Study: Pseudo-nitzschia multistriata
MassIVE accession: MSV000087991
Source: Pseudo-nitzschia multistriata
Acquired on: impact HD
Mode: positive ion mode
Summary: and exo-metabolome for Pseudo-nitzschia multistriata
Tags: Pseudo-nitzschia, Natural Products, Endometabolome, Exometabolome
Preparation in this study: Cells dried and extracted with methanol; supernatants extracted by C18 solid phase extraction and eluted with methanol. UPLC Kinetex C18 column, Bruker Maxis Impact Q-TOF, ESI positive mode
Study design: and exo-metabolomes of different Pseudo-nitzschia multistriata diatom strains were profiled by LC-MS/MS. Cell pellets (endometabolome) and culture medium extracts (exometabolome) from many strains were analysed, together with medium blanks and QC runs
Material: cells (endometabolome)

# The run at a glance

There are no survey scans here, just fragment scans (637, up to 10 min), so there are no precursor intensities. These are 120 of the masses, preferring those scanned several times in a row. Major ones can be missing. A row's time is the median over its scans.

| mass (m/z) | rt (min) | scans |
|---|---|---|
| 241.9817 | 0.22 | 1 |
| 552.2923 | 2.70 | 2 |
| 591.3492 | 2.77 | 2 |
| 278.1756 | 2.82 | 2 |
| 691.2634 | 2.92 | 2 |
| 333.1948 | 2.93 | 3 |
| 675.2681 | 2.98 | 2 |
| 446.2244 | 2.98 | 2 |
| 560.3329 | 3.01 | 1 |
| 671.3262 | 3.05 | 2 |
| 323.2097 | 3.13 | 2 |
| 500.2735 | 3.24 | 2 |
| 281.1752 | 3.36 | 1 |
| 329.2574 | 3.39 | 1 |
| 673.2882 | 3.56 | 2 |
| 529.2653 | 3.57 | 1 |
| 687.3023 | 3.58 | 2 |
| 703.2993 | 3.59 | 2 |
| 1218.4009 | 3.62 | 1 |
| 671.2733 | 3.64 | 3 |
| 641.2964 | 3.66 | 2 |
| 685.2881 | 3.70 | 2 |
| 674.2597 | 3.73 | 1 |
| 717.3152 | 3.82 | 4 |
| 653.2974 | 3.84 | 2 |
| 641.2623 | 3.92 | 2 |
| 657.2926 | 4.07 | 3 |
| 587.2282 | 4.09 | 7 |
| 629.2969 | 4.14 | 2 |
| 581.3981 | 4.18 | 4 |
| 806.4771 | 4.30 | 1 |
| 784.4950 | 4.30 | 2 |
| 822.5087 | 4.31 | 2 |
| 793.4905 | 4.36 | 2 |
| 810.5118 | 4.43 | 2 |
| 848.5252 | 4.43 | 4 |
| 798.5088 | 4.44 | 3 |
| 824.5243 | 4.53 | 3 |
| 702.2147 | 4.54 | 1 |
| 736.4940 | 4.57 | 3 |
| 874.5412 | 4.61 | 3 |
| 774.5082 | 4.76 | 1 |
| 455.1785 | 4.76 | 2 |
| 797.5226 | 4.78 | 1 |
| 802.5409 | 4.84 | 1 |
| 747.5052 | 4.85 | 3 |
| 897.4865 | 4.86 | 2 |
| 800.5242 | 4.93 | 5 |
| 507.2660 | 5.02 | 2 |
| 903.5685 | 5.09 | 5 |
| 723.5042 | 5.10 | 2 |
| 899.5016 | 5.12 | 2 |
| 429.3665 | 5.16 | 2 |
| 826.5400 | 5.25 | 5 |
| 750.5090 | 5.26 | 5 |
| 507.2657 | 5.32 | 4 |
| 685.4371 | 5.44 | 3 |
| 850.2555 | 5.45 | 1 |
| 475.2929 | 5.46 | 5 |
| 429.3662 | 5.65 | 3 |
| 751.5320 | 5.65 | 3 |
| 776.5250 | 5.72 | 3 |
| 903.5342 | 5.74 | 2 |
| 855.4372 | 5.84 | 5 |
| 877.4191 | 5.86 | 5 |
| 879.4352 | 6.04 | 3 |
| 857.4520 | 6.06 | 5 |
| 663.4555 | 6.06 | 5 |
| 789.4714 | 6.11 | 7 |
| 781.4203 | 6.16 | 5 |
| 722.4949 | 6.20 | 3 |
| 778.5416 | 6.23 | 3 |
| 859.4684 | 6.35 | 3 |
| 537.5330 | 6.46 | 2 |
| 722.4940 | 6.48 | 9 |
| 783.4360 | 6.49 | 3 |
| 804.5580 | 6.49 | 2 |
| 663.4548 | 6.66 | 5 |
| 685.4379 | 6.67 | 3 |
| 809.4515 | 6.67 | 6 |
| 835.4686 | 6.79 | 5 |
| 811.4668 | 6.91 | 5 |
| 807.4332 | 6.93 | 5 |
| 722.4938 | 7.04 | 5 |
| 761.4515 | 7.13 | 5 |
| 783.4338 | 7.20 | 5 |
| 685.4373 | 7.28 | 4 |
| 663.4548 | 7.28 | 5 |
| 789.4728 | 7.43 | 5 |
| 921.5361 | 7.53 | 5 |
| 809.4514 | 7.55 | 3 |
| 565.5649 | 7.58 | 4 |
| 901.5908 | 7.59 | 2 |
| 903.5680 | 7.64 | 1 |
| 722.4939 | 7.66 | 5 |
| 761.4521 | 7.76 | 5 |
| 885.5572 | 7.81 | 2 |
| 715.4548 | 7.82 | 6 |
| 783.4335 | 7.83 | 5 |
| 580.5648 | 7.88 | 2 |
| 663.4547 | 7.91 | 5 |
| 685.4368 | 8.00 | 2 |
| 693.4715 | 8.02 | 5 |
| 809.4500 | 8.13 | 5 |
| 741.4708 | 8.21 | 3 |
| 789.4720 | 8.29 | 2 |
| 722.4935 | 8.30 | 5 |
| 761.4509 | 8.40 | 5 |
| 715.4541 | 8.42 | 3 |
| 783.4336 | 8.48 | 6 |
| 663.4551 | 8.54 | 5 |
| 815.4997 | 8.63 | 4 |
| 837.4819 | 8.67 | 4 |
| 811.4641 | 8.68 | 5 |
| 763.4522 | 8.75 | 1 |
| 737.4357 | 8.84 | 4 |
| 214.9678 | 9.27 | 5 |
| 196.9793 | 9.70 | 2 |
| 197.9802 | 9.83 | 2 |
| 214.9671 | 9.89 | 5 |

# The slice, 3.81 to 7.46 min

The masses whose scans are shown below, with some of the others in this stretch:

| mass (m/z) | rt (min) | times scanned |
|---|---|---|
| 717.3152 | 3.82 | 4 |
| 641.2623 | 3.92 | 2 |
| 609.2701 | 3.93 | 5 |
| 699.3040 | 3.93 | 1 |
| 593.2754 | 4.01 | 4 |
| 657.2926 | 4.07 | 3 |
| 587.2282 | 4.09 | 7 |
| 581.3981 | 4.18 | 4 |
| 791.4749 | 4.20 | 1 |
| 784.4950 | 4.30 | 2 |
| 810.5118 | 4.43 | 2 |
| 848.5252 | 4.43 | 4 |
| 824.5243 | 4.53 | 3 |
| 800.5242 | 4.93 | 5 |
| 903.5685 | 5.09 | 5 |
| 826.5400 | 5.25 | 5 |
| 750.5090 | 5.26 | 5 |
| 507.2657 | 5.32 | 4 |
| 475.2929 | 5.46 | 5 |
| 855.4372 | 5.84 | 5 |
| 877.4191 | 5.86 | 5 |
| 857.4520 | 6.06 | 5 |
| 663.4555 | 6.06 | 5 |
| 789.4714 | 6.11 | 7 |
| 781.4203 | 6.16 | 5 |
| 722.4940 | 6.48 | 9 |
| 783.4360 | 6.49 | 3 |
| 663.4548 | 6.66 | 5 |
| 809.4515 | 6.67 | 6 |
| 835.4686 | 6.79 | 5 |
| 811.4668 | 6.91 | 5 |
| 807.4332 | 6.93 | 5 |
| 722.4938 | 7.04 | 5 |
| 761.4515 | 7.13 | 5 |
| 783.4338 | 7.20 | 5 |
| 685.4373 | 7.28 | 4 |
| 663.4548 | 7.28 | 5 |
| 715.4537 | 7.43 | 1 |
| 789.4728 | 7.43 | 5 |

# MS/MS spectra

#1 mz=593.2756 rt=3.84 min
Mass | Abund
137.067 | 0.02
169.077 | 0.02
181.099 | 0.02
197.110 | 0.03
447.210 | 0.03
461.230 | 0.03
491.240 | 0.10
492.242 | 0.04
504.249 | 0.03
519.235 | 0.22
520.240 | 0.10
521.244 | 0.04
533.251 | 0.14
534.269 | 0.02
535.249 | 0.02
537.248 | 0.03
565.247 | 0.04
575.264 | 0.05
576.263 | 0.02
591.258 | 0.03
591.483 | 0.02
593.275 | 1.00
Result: Mass differences fit H2O to 575.264.

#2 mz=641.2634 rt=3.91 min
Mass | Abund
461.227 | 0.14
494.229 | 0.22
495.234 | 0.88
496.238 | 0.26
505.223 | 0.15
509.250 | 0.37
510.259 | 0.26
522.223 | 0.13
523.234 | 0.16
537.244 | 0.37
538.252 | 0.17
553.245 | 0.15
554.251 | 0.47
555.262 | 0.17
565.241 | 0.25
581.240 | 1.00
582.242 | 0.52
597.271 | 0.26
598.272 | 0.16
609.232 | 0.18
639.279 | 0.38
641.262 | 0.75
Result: Mass differences fit C2H4O2 to 581.240, C3H2O3 to 555.262.

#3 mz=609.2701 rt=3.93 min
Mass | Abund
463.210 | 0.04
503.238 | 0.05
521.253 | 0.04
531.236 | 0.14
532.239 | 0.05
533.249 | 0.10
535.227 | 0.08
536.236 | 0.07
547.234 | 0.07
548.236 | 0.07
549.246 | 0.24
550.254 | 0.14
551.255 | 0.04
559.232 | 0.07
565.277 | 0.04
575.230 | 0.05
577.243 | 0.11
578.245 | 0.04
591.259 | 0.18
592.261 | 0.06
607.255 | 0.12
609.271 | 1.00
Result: Mass differences fit H2O to 591.259, CH4O to 577.243, C6H10O4 to 463.210. Likely formula C34H40O10 ([M+H]+, ion C34H41O10+).

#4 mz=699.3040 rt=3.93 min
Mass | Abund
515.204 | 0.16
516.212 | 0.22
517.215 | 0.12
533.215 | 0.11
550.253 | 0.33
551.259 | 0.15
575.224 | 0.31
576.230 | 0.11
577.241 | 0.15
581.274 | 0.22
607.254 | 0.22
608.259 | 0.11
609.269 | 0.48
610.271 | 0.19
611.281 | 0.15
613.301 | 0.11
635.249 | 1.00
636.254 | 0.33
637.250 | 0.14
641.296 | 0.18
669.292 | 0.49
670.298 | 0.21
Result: Mass differences fit CH2O to 669.292, C3H2O3 to 613.301.

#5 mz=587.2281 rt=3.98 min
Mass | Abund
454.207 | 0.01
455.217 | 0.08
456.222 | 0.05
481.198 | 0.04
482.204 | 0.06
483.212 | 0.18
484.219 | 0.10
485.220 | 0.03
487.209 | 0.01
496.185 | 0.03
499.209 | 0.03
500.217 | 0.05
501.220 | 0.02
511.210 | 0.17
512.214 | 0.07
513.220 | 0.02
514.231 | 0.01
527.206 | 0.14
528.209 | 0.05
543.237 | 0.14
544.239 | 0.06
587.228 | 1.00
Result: Mass differences fit CO2 to 543.237, C2H4O2 to 527.206. Candidate ion formulas, none certain: C26H39N2O11S+ 0.51.

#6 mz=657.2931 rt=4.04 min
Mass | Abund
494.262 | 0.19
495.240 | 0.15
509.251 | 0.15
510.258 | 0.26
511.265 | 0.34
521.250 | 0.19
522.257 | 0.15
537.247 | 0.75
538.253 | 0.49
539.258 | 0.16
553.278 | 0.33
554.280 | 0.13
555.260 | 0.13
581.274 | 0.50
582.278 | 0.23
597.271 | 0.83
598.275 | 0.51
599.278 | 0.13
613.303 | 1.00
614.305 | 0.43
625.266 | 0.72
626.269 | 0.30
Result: Mass differences fit CH4O to 625.266, CO2 to 613.303, C2H4O2 to 597.271, C6H10O5 to 495.240. Best ion formula, uncertain: C36H41N4O8+. This ion alone may not settle the call. (p = 0.63)

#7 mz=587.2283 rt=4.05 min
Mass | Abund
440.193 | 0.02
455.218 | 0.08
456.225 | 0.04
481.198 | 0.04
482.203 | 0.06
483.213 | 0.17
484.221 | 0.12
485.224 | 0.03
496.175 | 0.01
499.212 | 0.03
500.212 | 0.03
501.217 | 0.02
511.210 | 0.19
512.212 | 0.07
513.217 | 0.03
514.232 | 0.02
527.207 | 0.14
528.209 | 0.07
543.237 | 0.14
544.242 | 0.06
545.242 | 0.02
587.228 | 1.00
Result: Mass differences fit CO2 to 543.237, C2H4O2 to 527.207.

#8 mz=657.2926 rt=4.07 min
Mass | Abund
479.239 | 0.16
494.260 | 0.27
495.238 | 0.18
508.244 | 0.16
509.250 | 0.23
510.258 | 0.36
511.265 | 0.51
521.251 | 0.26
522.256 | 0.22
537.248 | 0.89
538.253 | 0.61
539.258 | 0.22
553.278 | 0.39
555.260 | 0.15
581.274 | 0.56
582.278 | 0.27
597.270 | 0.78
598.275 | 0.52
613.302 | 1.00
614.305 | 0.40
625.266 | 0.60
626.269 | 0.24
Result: Mass differences fit CH4O to 625.266, CO2 to 613.302, C2H4O2 to 597.270, C6H10O5 to 495.238. Best ion formula, uncertain: C36H41N4O8+. This ion alone may not settle the call.

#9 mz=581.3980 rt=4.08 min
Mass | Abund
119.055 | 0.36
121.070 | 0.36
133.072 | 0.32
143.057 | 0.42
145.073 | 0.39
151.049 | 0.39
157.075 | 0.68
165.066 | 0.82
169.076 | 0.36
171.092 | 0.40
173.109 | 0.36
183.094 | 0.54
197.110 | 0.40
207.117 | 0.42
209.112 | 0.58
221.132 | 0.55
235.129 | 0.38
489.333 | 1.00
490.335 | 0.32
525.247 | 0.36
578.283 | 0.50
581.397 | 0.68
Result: Fragments with one fitting formula: 171.092 C11H11N2+, 169.076 C11H9N2+.

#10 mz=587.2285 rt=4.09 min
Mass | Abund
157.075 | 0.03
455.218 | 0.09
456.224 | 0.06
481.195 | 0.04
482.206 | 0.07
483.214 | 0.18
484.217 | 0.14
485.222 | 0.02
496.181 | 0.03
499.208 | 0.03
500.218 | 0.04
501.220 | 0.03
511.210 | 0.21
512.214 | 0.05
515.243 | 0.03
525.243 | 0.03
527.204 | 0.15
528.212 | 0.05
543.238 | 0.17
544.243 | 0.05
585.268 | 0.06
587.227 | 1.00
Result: Mass differences fit CO2 to 543.238. Candidate ion formulas, none certain: C26H39N2O11S+ 0.24.

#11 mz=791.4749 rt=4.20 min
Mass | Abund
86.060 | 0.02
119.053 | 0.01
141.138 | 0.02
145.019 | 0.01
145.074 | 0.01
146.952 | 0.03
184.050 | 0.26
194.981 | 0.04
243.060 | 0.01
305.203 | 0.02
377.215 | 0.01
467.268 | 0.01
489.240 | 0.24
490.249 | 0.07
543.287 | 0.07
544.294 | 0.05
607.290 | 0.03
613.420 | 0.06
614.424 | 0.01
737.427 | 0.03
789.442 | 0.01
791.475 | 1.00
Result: Fragments with one fitting formula: 141.138 C8H17N2+, 86.060 C4H8NO+.

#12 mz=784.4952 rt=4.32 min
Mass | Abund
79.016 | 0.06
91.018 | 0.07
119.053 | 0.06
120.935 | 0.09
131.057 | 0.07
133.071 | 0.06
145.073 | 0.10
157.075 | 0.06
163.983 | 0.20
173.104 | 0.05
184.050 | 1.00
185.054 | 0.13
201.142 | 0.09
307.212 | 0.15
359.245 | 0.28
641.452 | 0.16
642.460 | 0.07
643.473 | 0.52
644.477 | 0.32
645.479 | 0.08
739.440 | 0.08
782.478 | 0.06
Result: Fragments are those of a phosphatidylethanolamine. Mass fits PE 40:10, C45H70NO8P, as [M+H]+.

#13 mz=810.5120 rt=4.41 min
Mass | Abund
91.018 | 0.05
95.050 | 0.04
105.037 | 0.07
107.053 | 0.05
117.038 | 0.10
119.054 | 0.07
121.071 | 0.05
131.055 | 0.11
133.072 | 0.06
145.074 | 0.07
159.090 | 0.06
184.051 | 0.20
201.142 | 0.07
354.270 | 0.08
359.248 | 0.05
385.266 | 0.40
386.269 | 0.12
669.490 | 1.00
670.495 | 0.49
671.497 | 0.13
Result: phosphatidylethanolamine; PE 42:11; C47H72NO8P; [M+H]+.

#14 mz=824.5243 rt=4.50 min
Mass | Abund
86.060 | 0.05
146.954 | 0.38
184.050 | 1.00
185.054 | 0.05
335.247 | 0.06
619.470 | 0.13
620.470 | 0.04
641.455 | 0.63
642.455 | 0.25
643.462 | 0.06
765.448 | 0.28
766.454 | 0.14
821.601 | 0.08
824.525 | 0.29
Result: Mass differences fit C3H9N to 765.448. Fragments with one fitting formula: 86.060 C4H8NO+.

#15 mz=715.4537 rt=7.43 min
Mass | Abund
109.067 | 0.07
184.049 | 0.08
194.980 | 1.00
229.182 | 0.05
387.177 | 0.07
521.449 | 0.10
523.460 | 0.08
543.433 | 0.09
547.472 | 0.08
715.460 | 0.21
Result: Best ion formula, uncertain: C36H69NaO10P+. This ion alone may not settle the call.

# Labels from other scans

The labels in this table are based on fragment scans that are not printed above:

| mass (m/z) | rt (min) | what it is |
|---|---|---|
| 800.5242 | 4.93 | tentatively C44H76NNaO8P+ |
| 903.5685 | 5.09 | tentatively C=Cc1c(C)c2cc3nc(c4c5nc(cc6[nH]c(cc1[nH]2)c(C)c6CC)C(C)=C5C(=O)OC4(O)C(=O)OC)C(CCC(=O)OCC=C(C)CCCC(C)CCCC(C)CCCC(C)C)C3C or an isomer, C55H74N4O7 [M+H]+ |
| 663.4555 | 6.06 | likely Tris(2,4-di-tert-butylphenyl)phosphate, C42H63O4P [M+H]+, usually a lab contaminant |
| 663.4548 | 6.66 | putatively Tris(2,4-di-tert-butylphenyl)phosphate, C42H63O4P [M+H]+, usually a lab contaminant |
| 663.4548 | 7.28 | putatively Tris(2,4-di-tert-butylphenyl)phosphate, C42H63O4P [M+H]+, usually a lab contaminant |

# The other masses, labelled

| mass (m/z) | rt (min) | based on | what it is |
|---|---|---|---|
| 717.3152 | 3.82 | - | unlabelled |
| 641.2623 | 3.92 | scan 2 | unlabelled |
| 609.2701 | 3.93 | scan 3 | probably C34H40O10 [M+H]+ |
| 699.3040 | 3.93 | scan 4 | unlabelled |
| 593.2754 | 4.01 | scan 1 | unlabelled |
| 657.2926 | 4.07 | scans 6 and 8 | tentatively C36H41N4O8+ |
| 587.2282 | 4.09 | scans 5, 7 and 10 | unlabelled |
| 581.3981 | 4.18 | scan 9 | unlabelled |
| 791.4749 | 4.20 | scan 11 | unlabelled |
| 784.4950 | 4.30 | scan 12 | PE 40:10, C45H70NO8P [M+H]+ |
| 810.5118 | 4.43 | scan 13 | PE 42:11, C47H72NO8P [M+H]+ |
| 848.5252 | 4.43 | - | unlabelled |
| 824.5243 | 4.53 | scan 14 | unlabelled |
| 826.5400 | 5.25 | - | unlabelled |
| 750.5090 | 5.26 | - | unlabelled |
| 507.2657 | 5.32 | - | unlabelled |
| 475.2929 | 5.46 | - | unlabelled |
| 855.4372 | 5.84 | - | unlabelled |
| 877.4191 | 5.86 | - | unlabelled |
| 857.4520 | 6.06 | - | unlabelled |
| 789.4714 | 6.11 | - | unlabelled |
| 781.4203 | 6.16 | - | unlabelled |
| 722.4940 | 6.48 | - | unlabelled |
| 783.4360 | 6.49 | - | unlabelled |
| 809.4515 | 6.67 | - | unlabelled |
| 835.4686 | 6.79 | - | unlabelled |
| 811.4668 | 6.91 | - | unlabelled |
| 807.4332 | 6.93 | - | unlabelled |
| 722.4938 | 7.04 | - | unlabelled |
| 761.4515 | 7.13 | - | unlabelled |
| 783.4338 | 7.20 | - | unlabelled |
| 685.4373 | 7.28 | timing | probably [M+Na]+ of the molecule that gives 663.4548 (putatively Tris(2,4-di-tert-butylphenyl)phosphate), usually a lab contaminant |
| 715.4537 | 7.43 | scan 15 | tentatively C36H69NaO10P+ |
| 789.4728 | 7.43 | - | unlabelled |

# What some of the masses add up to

- At 7.28 min, 2 masses probably come from one molecule, putatively Tris(2,4-di-tert-butylphenyl)phosphate (C42H63O4P), usually a lab contaminant: 663.4548 [M+H]+ and 685.4373 [M+Na]+.